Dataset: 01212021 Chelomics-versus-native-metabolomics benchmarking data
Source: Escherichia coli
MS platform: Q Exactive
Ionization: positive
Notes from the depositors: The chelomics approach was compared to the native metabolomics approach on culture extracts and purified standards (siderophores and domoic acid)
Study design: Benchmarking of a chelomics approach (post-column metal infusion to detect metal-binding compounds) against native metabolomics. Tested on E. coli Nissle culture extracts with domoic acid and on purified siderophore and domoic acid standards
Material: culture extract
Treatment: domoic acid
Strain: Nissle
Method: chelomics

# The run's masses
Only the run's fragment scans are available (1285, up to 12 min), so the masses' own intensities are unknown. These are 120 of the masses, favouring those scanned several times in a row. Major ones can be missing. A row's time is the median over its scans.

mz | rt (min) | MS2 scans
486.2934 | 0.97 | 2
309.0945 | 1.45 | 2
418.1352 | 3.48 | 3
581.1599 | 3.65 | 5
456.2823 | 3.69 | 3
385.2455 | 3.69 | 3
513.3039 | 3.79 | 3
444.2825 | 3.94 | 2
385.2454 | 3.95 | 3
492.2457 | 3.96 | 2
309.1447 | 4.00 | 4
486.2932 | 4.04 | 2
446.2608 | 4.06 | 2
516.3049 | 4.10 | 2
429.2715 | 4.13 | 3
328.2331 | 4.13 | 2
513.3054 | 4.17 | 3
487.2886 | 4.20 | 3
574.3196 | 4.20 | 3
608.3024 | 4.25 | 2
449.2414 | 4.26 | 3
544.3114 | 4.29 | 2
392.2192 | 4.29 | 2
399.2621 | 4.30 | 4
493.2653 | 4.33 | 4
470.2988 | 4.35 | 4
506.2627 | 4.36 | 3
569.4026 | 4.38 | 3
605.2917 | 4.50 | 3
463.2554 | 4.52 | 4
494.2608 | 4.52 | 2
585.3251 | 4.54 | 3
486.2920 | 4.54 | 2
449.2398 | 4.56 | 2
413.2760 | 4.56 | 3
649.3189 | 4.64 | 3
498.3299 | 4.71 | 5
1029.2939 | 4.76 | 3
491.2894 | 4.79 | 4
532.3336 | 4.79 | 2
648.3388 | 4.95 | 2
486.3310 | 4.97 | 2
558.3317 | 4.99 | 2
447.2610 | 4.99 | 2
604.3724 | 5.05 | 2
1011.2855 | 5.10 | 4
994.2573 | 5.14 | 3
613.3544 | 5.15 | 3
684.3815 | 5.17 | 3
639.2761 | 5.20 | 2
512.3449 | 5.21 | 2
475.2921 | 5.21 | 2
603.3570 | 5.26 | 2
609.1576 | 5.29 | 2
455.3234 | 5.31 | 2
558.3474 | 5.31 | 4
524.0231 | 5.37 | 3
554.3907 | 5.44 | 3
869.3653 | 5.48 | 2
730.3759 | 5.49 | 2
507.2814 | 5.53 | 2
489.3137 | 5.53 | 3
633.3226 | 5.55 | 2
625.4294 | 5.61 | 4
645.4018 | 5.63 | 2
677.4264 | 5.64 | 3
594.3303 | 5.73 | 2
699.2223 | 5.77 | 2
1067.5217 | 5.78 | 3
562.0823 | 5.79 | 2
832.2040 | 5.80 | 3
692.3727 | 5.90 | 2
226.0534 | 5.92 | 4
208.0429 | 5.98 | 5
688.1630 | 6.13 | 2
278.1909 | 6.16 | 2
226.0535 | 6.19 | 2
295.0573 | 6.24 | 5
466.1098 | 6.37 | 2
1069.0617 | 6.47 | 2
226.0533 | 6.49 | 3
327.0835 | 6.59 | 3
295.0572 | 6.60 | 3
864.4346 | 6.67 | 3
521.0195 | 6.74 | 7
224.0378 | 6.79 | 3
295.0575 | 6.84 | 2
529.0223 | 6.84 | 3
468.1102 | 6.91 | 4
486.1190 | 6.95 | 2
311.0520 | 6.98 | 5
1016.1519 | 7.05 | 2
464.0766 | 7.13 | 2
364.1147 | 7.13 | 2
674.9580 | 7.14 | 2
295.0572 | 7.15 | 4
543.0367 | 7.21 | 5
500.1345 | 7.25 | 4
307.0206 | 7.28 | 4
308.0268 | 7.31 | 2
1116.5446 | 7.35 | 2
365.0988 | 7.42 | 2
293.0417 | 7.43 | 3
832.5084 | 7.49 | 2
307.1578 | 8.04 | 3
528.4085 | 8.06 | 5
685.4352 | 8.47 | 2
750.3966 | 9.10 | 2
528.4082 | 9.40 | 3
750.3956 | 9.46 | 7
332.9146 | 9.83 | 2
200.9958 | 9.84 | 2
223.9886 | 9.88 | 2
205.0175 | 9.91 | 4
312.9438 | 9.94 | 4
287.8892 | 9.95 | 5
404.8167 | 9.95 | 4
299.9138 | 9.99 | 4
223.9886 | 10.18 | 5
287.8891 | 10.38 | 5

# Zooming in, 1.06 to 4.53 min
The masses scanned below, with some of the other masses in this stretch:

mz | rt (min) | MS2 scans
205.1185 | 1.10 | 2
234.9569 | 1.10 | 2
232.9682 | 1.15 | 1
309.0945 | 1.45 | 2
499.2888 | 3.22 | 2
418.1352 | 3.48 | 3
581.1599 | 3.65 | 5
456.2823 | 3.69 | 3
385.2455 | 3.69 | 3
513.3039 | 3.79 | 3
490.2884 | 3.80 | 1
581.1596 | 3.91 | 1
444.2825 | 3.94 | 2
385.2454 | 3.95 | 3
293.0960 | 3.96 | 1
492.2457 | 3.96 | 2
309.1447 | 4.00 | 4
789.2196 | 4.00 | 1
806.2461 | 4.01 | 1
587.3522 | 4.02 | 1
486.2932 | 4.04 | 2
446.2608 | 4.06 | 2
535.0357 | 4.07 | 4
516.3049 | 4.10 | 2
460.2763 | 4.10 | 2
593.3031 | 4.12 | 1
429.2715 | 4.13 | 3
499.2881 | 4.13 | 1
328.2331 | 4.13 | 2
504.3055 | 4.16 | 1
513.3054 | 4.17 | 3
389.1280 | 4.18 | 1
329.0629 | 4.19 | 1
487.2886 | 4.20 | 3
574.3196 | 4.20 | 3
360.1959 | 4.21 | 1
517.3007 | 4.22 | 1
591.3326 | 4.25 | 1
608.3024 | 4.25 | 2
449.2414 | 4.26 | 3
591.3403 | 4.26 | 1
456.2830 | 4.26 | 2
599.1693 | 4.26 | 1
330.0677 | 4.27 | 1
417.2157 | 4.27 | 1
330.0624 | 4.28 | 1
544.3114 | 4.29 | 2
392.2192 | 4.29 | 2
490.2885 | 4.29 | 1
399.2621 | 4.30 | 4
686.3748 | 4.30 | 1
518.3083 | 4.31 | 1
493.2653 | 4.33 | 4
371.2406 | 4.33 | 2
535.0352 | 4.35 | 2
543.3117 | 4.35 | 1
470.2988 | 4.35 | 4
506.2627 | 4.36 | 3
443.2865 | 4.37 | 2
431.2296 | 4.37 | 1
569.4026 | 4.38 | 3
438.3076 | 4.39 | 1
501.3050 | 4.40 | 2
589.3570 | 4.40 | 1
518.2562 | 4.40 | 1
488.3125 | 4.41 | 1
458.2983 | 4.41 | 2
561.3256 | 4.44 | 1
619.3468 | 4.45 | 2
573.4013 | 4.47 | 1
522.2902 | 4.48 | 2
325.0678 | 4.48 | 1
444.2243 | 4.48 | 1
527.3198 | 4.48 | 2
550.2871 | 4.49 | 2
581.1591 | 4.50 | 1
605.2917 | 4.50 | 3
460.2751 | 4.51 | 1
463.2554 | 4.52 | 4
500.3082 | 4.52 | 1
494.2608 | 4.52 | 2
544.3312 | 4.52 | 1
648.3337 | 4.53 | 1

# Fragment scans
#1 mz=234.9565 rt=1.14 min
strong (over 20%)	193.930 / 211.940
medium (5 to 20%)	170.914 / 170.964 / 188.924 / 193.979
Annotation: Likely inorganic or metal-containing ion. Confidence 0.80.

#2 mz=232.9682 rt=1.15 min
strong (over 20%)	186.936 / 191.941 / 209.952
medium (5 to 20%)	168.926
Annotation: Likely inorganic or metal-containing ion. Confidence 0.80.

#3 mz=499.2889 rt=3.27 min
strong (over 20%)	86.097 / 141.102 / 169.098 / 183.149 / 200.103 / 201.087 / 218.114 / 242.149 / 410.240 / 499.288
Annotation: Ion C22H39N6O7+, likely [M+H]+ of C22H38N6O7; structure open. Confidence 0.86.
Candidates for C22H38N6O7 [M+H]+, with the chance of each: CC(C)CC(NC(=O)C1CCCN1C(=O)C(C)N)C(=O)NC(CCC(N)=O)C(=O)NC(C)C(=O)O (in silico) 13%; something else 87%
Assigned peaks: m/z 499.288 C22H39N6O7+ (precursor); m/z 410.240 C19H32N5O5+ (loss of C3H7NO2); m/z 242.149 C9H18N6O2+•; m/z 218.114 C8H16N3O4+; m/z 201.087 C8H13N2O4+; m/z 200.103 C8H14N3O3+; m/z 183.149 C10H19N2O+; m/z 169.098 C8H13N2O2+; m/z 141.102 C7H13N2O+; m/z 86.097 C5H12N+

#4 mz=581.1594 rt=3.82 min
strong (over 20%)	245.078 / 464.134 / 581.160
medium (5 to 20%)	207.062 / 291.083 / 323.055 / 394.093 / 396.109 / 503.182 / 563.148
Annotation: Tentative formulas, best first: C29H29N2O9S+ 0.25. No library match.

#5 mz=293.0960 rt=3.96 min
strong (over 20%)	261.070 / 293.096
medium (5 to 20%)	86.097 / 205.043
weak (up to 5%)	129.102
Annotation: Best ion formula, uncertain: C14H17N2O3S+. Confidence 0.78.
Candidates for C14H16N2O3S [M+H]+, with the chance of each: COC(=O)C(C)Sc1nccn1-c1cccc(OC)c1 25%; COC(=O)C(C)Sc1nccn1-c1ccc(OC)cc1 4%; something else 71%
Assigned peaks: m/z 293.096 C14H17N2O3S+ (precursor); m/z 261.070 C13H13N2O2S+ (loss of CH4O); m/z 205.043 C10H9N2OS+ (loss of C4H8O2); m/z 129.102 C6H13N2O+; m/z 86.097 C5H12N+

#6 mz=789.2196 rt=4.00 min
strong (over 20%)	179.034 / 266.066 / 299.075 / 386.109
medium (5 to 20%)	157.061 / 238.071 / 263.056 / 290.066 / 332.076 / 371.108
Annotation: Ion C32H41N2O21+, likely [M+H]+ of C32H40N2O21; structure open. Confidence 0.79.
Candidates for C32H40N2O21 [M+H]+, with the chance of each: O=C(NC(COC(=O)C(CO)NC(=O)c1cc(C2OC(CO)C(O)C(O)C2O)cc(O)c1O)C(=O)O)c1cc(C2OC(CO)C(O)C(O)C2O)cc(O)c1O 47%; something else 53%
Assigned peaks: m/z 386.109 C16H20NO10+; m/z 332.076 C16H14NO7+; m/z 299.075 C13H15O8+; m/z 290.066 C14H12NO6+; m/z 266.066 C12H12NO6+; m/z 263.056 C13H11O6+; m/z 238.071 C11H12NO5+; m/z 179.034 C9H7O4+; m/z 157.061 C6H9N2O3+

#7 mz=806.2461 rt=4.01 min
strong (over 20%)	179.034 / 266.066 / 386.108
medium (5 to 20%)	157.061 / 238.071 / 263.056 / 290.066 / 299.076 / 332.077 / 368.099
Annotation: Elutes with scan 6, and together they fit one molecule, C32H40N2O21, as [M+H]+ there and [M+NH4]+ here. So this ion is probably C32H44N3O21+.
Candidates for C32H40N2O21 [M+NH4]+, with the chance of each: O=C(NC(COC(=O)C(CO)NC(=O)c1cc(C2OC(CO)C(O)C(O)C2O)cc(O)c1O)C(=O)O)c1cc(C2OC(CO)C(O)C(O)C2O)cc(O)c1O 43%; something else 57%
Assigned peaks: m/z 386.108 C16H20NO10+; m/z 368.099 C16H18NO9+; m/z 332.077 C16H14NO7+; m/z 299.076 C13H15O8+; m/z 290.066 C14H12NO6+; m/z 266.066 C12H12NO6+; m/z 263.056 C13H11O6+; m/z 238.071 C11H12NO5+; m/z 179.034 C9H7O4+; m/z 157.061 C6H9N2O3+

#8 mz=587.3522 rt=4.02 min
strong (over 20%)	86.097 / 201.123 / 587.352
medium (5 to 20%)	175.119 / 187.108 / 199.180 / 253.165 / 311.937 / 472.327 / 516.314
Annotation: Low-mass fragments fit 86.097 C5H12N+. Commonly read as 86.097 (leucine or isoleucine immonium), though other structures fit. No confident formula. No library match.

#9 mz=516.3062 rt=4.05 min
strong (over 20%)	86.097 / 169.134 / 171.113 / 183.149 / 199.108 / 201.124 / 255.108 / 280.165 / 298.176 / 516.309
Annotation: Low-mass fragments fit 86.097 C5H12N+. Commonly read as 86.097 (leucine or isoleucine immonium), though other structures fit. No confident formula. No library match.

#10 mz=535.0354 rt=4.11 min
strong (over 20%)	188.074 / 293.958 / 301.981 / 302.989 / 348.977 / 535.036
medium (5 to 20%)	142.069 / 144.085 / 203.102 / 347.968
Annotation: Tentative formulas, best first: C14H19N2O18S+ 0.22. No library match.

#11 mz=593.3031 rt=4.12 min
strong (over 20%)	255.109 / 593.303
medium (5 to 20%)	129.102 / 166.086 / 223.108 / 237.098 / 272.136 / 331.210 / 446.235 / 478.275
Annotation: Tentative formulas, best first: C25H45N4O12+ 0.51. Assuming C25H45N4O12+: fragments: 478.275 C21H40N3O9+, 446.235 C16H36N3O11+, 272.136 C9H22NO8+, 255.109 C10H15N4O4+, 223.108 C11H15N2O3+, 166.086 C9H12NO2+, 129.102 C6H13N2O+. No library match.

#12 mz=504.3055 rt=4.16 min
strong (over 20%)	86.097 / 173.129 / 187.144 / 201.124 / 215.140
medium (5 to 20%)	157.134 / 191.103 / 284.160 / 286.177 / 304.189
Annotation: Best ion formula, uncertain: C22H42N5O8+. This ion alone may not settle the call. Confidence 0.57.
Assigned peaks: m/z 286.177 C13H24N3O4+; m/z 284.160 C13H22N3O4+; m/z 215.140 C10H19N2O3+; m/z 201.124 C9H17N2O3+; m/z 191.103 C7H15N2O4+; m/z 187.144 C9H19N2O2+; m/z 173.129 C8H17N2O2+; m/z 157.134 C8H17N2O+; m/z 86.097 C5H12N+

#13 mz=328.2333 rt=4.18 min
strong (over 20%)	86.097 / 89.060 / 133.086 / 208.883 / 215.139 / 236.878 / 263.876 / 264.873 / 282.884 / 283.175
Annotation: Best ion formula, uncertain: C14H34NO7+.

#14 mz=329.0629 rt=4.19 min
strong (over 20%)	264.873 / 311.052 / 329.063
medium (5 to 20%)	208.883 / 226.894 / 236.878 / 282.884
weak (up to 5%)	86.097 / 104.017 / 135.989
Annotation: Losses from the precursor: H2O to 311.052. Low-mass fragments fit 86.097 C5H12N+. No confident formula. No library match.

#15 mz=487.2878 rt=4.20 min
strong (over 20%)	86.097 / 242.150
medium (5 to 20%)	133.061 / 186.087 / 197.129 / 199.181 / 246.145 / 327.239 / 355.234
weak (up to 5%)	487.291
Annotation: Ion C21H39N6O7+, likely [M+H]+ of C21H38N6O7; structure open. Confidence 0.89. Class: Polypeptides.
Assigned peaks: m/z 487.291 C21H39N6O7+ (precursor); m/z 355.234 C17H31N4O4+; m/z 327.239 C16H31N4O3+; m/z 246.145 C10H20N3O4+; m/z 242.150 C11H20N3O3+; m/z 199.181 C11H23N2O+; m/z 197.129 C10H17N2O2+; m/z 186.087 C7H12N3O3+; m/z 133.061 C4H9N2O3+; m/z 86.097 C5H12N+

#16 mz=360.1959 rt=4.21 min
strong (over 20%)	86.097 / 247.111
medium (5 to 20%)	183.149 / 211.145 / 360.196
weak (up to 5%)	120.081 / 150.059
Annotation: Tentatively Ile-Pro-Met, CCC(C)C(N)C(=O)N1CCCC1C(=O)NC(CCSC)C(=O)O or a related isomer (C16H29N3O4S, [M+H]+). Confidence 0.52.
Candidates for C16H29N3O4S [M+H]+, with the chance of each: Ile-Pro-Met, CCC(C)C(N)C(=O)N1CCCC1C(=O)NC(CCSC)C(=O)O 24%; Leu-Pro-Met, CSCCC(NC(=O)C1CCCN1C(=O)C(N)CC(C)C)C(=O)O 8%; something else 68%
Assigned peaks: m/z 360.196 C16H30N3O4S+ (precursor); m/z 247.111 C10H19N2O3S+; m/z 211.145 C11H19N2O2+; m/z 183.149 C10H19N2O+; m/z 150.059 C5H12NO2S+; m/z 120.081 C8H10N+; m/z 86.097 C5H12N+

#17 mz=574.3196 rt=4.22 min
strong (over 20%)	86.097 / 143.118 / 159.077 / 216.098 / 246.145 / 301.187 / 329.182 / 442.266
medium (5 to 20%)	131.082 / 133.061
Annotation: Ion C24H44N7O9+, likely [M+H]+ of C24H43N7O9; structure open. Confidence 0.76.
Assigned peaks: m/z 442.266 C20H36N5O6+; m/z 301.187 C13H25N4O4+; m/z 246.145 C10H20N3O4+; m/z 216.098 C8H14N3O4+; m/z 159.077 C6H11N2O3+; m/z 143.118 C7H15N2O+; m/z 133.061 C4H9N2O3+; m/z 131.082 C5H11N2O2+; m/z 86.097 C5H12N+

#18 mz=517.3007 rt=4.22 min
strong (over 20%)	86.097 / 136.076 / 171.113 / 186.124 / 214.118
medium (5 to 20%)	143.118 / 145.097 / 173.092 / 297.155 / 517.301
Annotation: Low-mass fragments fit 173.092 C7H13N2O3+, 171.113 C8H15N2O2+, 145.097 C6H13N2O2+, 143.118 C7H15N2O+, 86.097 C5H12N+. Commonly read as 86.097 (leucine or isoleucine immonium), though other structures fit. No confident formula. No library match.

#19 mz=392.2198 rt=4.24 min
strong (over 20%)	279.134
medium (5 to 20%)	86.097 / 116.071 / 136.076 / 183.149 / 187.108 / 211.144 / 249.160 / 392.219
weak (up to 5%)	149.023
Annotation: Tentatively Ile-Pro-Tyr, CCC(C)C(N)C(=O)N1CCCC1C(=O)NC(Cc1ccc(O)cc1)C(=O)O or a related isomer (C20H29N3O5, [M+H]+). Confidence 0.52.
Candidates for C20H29N3O5 [M+H]+, with the chance of each: Ile-Pro-Tyr, CCC(C)C(N)C(=O)N1CCCC1C(=O)NC(Cc1ccc(O)cc1)C(=O)O 19%; Leu-Pro-Tyr, CC(C)CC(N)C(=O)N1CCCC1C(=O)NC(Cc1ccc(O)cc1)C(=O)O 18%; something else 63%
Assigned peaks: m/z 392.219 C20H30N3O5+ (precursor); m/z 279.134 C14H19N2O4+; m/z 249.160 C14H21N2O2+; m/z 211.144 C11H19N2O2+; m/z 187.108 C8H15N2O3+; m/z 183.149 C10H19N2O+; m/z 149.023 C8H5O3+; m/z 136.076 C8H10NO+; m/z 116.071 C5H10NO2+; m/z 86.097 C5H12N+

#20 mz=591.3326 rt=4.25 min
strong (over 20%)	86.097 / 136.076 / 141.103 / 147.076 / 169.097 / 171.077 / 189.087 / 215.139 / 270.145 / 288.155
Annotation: Low-mass fragments fit 171.077 C7H11N2O3+, 147.076 C5H11N2O3+, 141.103 C7H13N2O+, 136.076 C8H10NO+, 86.097 C5H12N+. Commonly read as 136.076 (tyrosine immonium), 86.097 (leucine or isoleucine immonium), though other structures fit. No confident formula. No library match.

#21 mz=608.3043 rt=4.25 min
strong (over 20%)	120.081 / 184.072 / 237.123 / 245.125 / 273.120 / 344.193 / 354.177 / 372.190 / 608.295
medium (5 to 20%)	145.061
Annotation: Low-mass fragments fit 145.061 C5H9N2O3+, 120.081 C8H10N+. Commonly read as 120.081 (phenylalanine immonium), though other structures fit. No confident formula. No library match.

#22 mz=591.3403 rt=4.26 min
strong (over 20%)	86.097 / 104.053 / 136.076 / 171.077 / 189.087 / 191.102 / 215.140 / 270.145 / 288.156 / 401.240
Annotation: Low-mass fragments fit 171.077 C7H11N2O3+, 136.076 C8H10NO+, 86.097 C5H12N+. Commonly read as 136.076 (tyrosine immonium), 86.097 (leucine or isoleucine immonium), though other structures fit. Tentative formulas, best first: C30H47N4O8+ 0.13. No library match.

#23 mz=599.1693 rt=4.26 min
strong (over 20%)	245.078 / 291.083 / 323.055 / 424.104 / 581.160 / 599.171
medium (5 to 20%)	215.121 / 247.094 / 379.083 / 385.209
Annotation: Losses from the precursor: H2O to 581.160. Tentative formulas, best first: C21H35N4O12S2+ 0.23. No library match.

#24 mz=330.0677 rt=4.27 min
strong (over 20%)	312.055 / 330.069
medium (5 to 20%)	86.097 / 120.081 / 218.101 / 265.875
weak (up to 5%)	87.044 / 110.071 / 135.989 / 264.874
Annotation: Low-mass fragments fit 120.081 C8H10N+, 110.071 C5H8N3+, 87.044 C4H7O2+, 86.097 C5H12N+. Commonly read as 86.097 (leucine or isoleucine immonium), though other structures fit. No confident formula. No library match.

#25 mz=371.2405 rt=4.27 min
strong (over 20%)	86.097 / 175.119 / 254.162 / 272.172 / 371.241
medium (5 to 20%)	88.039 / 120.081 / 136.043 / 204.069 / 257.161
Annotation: Tentatively Pro-Arg-Val, CC(C)C(NC(=O)C(CCCN=C(N)N)NC(=O)C1CCCN1)C(=O)O or a related isomer (C16H30N6O4, [M+H]+). Confidence 0.50.
Candidates for C16H30N6O4 [M+H]+, with the chance of each: Pro-Arg-Val, CC(C)C(NC(=O)C(CCCN=C(N)N)NC(=O)C1CCCN1)C(=O)O 37%; something else 63%
Assigned peaks: m/z 371.241 C16H31N6O4+ (precursor); m/z 272.172 C11H22N5O3+ (loss of C5H9NO); m/z 257.161 C11H21N4O3+; m/z 254.162 C11H20N5O2+; m/z 204.069 C14H8N2+•; m/z 175.119 C6H15N4O2+; m/z 120.081 C8H10N+; m/z 88.039 C3H6NO2+; m/z 86.097 C5H12N+

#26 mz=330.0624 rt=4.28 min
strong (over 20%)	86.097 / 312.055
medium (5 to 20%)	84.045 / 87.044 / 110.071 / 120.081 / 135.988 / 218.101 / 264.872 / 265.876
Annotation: Low-mass fragments fit 120.081 C8H10N+, 87.044 C4H7O2+, 86.097 C5H12N+, 84.045 C4H6NO+. Commonly read as 120.081 (phenylalanine immonium), 86.097 (leucine or isoleucine immonium), though other structures fit. No confident formula. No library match.

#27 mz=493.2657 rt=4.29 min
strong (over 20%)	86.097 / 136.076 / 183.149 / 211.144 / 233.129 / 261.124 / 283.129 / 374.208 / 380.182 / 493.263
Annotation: Low-mass fragments fit 136.076 C8H10NO+, 86.097 C5H12N+. Commonly read as 136.076 (tyrosine immonium), 86.097 (leucine or isoleucine immonium), though other structures fit. Tentative formulas, best first: C24H37N4O7+ 0.31. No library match.

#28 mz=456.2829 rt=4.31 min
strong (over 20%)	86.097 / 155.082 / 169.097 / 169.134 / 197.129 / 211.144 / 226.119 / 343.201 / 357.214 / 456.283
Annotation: Ion C21H38N5O6+, likely [M+H]+ of C21H37N5O6; structure open. Confidence 0.77.
Assigned peaks: m/z 456.283 C21H38N5O6+ (precursor); m/z 357.214 C16H29N4O5+ (loss of C5H9NO); m/z 226.119 C10H16N3O3+; m/z 211.144 C11H19N2O2+; m/z 197.129 C10H17N2O2+; m/z 169.134 C9H17N2O+; m/z 169.097 C8H13N2O2+; m/z 155.082 C7H11N2O2+; m/z 86.097 C5H12N+

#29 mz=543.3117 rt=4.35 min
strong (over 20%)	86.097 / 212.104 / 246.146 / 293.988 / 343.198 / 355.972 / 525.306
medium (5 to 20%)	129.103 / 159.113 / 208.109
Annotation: Best ion formula, uncertain: C24H43N6O8+. This scan alone may not settle the call. Confidence 0.70.
Assigned peaks: m/z 525.306 C24H41N6O7+ (loss of H2O); m/z 343.198 C15H27N4O5+; m/z 246.146 C10H20N3O4+; m/z 208.109 C10H14N3O2+; m/z 159.113 C7H15N2O2+; m/z 129.103 C6H13N2O+; m/z 86.097 C5H12N+

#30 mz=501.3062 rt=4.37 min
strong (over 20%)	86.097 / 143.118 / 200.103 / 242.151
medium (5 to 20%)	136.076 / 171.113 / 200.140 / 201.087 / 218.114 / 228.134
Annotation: Best ion formula, uncertain: C22H41N6O7+. Confidence 0.73.
Assigned peaks: m/z 242.151 C11H20N3O3+; m/z 228.134 C10H18N3O3+; m/z 218.114 C8H16N3O4+; m/z 201.087 C8H13N2O4+; m/z 200.140 C9H18N3O2+; m/z 200.103 C8H14N3O3+; m/z 171.113 C8H15N2O2+; m/z 143.118 C7H15N2O+; m/z 136.076 C8H10NO+; m/z 86.097 C5H12N+

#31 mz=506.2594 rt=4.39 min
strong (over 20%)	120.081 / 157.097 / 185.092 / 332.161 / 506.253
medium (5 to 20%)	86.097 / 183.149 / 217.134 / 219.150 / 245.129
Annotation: Best ion formula, uncertain: C22H37N5NaO7+. This ion alone may not settle the call. Confidence 0.72.
Assigned peaks: m/z 506.253 C22H37N5NaO7+ (precursor); m/z 245.129 C14H17N2O2+; m/z 219.150 C13H19N2O+; m/z 217.134 C13H17N2O+; m/z 185.092 C8H13N2O3+; m/z 183.149 C10H19N2O+; m/z 157.097 C7H13N2O2+; m/z 120.081 C8H10N+; m/z 86.097 C5H12N+

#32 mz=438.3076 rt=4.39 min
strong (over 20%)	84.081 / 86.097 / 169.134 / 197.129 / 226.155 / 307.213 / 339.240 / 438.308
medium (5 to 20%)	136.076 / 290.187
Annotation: Ion formula C22H40N5O4+; adduct and structure open. Confidence 0.96.
Assigned peaks: m/z 438.308 C22H40N5O4+ (precursor); m/z 339.240 C17H31N4O3+ (loss of C5H9NO); m/z 307.213 C16H27N4O2+; m/z 290.187 C16H24N3O2+; m/z 226.155 C11H20N3O2+; m/z 197.129 C10H17N2O2+; m/z 169.134 C9H17N2O+; m/z 136.076 C8H10NO+; m/z 86.097 C5H12N+; m/z 84.081 C5H10N+

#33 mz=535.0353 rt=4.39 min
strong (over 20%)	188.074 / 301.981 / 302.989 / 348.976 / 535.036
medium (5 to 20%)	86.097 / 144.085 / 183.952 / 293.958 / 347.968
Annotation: Low-mass fragments fit 86.097 C5H12N+. No confident formula. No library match.

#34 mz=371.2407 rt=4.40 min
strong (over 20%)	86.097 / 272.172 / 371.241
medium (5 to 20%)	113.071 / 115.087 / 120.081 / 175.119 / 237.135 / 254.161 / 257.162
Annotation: Tentatively Pro-Arg-Val, CC(C)C(NC(=O)C(CCCN=C(N)N)NC(=O)C1CCCN1)C(=O)O or a related isomer (C16H30N6O4, [M+H]+). Confidence 0.51.
Candidates for C16H30N6O4 [M+H]+, with the chance of each: Pro-Arg-Val, CC(C)C(NC(=O)C(CCCN=C(N)N)NC(=O)C1CCCN1)C(=O)O 37%; something else 63%
Assigned peaks: m/z 371.241 C16H31N6O4+ (precursor); m/z 272.172 C11H22N5O3+ (loss of C5H9NO); m/z 257.162 C11H21N4O3+; m/z 254.161 C11H20N5O2+; m/z 237.135 C11H17N4O2+; m/z 175.119 C6H15N4O2+; m/z 120.081 C8H10N+; m/z 115.087 C5H11N2O+; m/z 113.071 C5H9N2O+; m/z 86.097 C5H12N+

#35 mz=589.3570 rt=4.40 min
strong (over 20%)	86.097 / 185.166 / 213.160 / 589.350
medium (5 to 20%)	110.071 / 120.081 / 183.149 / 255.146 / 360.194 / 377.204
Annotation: Low-mass fragments fit 120.081 C8H10N+, 110.071 C5H8N3+, 86.097 C5H12N+. Commonly read as 120.081 (phenylalanine immonium), 110.071 (histidine immonium), 86.097 (leucine or isoleucine immonium), though other structures fit. Tentative formulas, best first: C26H49N6O9+ 0.10. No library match.

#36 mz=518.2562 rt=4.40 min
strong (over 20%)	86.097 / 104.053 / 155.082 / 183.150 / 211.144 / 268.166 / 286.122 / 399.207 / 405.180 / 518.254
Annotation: Low-mass fragments fit 155.082 C7H11N2O2+, 86.097 C5H12N+. Commonly read as 86.097 (leucine or isoleucine immonium), though other structures fit. No confident formula. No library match.

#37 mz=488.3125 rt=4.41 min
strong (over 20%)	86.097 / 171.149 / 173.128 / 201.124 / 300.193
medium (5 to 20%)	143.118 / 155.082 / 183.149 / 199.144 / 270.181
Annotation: Low-mass fragments fit 155.082 C7H11N2O2+, 143.118 C7H15N2O+, 86.097 C5H12N+. Commonly read as 86.097 (leucine or isoleucine immonium), though other structures fit. Tentative formulas, best first: C27H42N3O5+ 0.26. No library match.

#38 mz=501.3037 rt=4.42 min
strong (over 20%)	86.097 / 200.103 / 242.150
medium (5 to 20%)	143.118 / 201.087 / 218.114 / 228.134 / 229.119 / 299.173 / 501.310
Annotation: Ion C22H41N6O7+, likely [M+H]+ of C22H40N6O7; structure open. Confidence 0.95.
Assigned peaks: m/z 501.310 C22H41N6O7+ (precursor); m/z 299.173 C13H23N4O4+; m/z 242.150 C11H20N3O3+; m/z 228.134 C10H18N3O3+; m/z 218.114 C8H16N3O4+; m/z 201.087 C8H13N2O4+; m/z 200.103 C8H14N3O3+; m/z 143.118 C7H15N2O+; m/z 86.097 C5H12N+

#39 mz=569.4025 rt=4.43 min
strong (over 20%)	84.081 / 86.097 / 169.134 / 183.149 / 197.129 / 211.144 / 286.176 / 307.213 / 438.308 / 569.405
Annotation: Ion C28H53N6O6+, likely [M+H]+ of C28H52N6O6; structure open. Confidence 0.96.
Assigned peaks: m/z 569.405 C28H53N6O6+ (precursor); m/z 438.308 C22H40N5O4+; m/z 286.176 C13H24N3O4+; m/z 211.144 C11H19N2O2+; m/z 197.129 C10H17N2O2+; m/z 183.149 C10H19N2O+; m/z 169.134 C9H17N2O+; m/z 86.097 C5H12N+; m/z 84.081 C5H10N+

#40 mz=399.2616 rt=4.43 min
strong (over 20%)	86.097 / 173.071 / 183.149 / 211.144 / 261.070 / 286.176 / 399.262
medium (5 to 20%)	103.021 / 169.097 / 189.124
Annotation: Ion C19H35N4O5+, likely [M+H]+ of C19H34N4O5; structure open. Confidence 0.97. Class: Polypeptides.
Assigned peaks: m/z 399.262 C19H35N4O5+ (precursor); m/z 286.176 C13H24N3O4+; m/z 211.144 C11H19N2O2+; m/z 189.124 C8H17N2O3+; m/z 183.149 C10H19N2O+; m/z 173.071 C10H9N2O+; m/z 169.097 C8H13N2O2+; m/z 86.097 C5H12N+

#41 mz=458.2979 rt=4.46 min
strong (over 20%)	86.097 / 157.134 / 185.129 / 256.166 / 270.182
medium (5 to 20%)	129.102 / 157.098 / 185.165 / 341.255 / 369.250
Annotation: Ion C21H40N5O6+, likely [M+H]+ of C21H39N5O6; structure open. Confidence 1.00. Class: Polypeptides.
Assigned peaks: m/z 369.250 C18H33N4O4+ (loss of C3H7NO2); m/z 341.255 C17H33N4O3+; m/z 270.182 C13H24N3O3+; m/z 256.166 C12H22N3O3+; m/z 185.165 C10H21N2O+; m/z 185.129 C9H17N2O2+; m/z 157.134 C8H17N2O+; m/z 157.098 C7H13N2O2+; m/z 129.102 C6H13N2O+; m/z 86.097 C5H12N+

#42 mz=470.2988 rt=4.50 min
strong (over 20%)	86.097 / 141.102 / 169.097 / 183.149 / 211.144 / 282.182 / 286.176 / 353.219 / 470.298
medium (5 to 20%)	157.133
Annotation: Ion C22H40N5O6+, likely [M+H]+ of C22H39N5O6; structure open. Confidence 0.82.
Assigned peaks: m/z 470.298 C22H40N5O6+ (precursor); m/z 353.219 C17H29N4O4+; m/z 286.176 C13H24N3O4+; m/z 282.182 C14H24N3O3+; m/z 211.144 C11H19N2O2+; m/z 183.149 C10H19N2O+; m/z 169.097 C8H13N2O2+; m/z 157.133 C8H17N2O+; m/z 141.102 C7H13N2O+; m/z 86.097 C5H12N+

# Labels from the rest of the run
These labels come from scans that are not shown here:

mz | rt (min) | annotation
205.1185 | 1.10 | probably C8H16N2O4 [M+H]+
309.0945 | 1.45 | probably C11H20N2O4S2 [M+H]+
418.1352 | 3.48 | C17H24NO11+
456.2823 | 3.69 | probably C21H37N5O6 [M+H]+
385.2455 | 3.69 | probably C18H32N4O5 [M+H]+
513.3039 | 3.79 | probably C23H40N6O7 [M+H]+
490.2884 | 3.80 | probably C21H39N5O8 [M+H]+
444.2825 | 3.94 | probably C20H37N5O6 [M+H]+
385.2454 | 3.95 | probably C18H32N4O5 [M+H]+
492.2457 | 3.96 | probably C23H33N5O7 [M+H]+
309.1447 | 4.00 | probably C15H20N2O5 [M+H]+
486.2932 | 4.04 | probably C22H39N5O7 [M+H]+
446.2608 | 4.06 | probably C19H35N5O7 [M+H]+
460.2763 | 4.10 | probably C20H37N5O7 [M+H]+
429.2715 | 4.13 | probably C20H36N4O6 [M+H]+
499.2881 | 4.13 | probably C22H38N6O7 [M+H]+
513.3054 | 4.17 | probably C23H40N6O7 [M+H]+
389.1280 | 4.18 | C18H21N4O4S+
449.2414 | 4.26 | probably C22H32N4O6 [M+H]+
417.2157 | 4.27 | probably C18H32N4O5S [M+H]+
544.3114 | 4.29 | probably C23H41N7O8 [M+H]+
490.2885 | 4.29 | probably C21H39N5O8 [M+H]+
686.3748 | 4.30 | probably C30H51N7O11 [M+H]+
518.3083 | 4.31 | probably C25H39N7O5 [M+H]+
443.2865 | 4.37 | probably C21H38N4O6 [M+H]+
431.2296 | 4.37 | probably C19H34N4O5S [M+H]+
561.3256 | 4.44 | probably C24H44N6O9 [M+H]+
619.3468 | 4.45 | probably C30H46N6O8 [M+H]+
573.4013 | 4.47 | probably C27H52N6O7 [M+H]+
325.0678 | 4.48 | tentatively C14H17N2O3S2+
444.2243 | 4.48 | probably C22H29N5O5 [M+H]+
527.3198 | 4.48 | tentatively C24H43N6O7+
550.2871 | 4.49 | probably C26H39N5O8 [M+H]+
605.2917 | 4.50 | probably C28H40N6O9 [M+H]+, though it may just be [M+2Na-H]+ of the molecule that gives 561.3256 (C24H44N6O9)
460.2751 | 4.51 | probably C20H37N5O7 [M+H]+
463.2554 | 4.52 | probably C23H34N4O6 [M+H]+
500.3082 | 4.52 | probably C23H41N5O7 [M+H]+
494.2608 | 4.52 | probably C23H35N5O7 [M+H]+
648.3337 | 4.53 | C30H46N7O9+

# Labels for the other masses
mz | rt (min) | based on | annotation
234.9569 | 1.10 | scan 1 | probably an inorganic or metal-containing ion
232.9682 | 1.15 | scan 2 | probably an inorganic or metal-containing ion
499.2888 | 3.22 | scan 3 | probably C22H38N6O7 [M+H]+
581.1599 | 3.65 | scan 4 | unassigned
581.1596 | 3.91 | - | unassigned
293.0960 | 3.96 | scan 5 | tentatively C14H17N2O3S+
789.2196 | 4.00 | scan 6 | probably C32H40N2O21 [M+H]+
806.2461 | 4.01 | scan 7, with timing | probably [M+NH4]+ of the molecule that gives 789.2196 (C32H40N2O21)
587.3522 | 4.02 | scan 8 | unassigned
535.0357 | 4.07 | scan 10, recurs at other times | unassigned (perhaps background, or a peak's tail)
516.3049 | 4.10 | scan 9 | unassigned
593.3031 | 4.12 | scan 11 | unassigned
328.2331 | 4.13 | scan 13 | tentatively C14H34NO7+
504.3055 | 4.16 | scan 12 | tentatively C22H42N5O8+
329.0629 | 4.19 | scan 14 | unassigned
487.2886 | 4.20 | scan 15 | probably C21H38N6O7 [M+H]+
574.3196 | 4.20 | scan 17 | probably C24H43N7O9 [M+H]+
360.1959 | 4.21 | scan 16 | tentatively Ile-Pro-Met or an isomer, C16H29N3O4S [M+H]+
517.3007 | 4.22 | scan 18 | unassigned
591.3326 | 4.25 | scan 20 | unassigned
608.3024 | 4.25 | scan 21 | unassigned
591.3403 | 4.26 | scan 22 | unassigned
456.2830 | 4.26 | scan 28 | probably C21H37N5O6 [M+H]+
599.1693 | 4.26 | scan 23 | unassigned
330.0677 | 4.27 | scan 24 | unassigned
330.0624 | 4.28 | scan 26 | unassigned
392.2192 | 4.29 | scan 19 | tentatively Ile-Pro-Tyr or an isomer, C20H29N3O5 [M+H]+
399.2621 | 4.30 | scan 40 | probably C19H34N4O5 [M+H]+
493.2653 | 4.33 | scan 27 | unassigned
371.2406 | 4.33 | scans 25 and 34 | tentatively Pro-Arg-Val or an isomer, C16H30N6O4 [M+H]+
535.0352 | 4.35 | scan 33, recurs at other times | unassigned (perhaps background, or a peak's tail)
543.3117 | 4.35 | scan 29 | tentatively C24H43N6O8+
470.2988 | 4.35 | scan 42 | probably C22H39N5O6 [M+H]+
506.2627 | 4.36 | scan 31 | tentatively C22H37N5NaO7+
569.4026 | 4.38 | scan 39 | probably C28H52N6O6 [M+H]+
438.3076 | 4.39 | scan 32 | C22H40N5O4+
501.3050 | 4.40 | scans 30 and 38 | probably C22H40N6O7 [M+H]+
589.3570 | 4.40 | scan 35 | unassigned
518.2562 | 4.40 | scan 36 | unassigned
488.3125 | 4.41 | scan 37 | unassigned
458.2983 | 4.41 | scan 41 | probably C21H39N5O6 [M+H]+
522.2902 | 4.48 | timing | probably [M+Na]+ of the molecule that gives 500.3082 (C23H41N5O7)
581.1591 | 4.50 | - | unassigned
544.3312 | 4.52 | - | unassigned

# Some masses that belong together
- At 4.00 min, 2 masses probably come from one molecule, C32H40N2O21: 789.2196 [M+H]+ and 806.2461 [M+NH4]+.
- At 4.52 min, 2 masses probably come from one molecule, C23H41N5O7: 500.3082 [M+H]+ and 522.2902 [M+Na]+.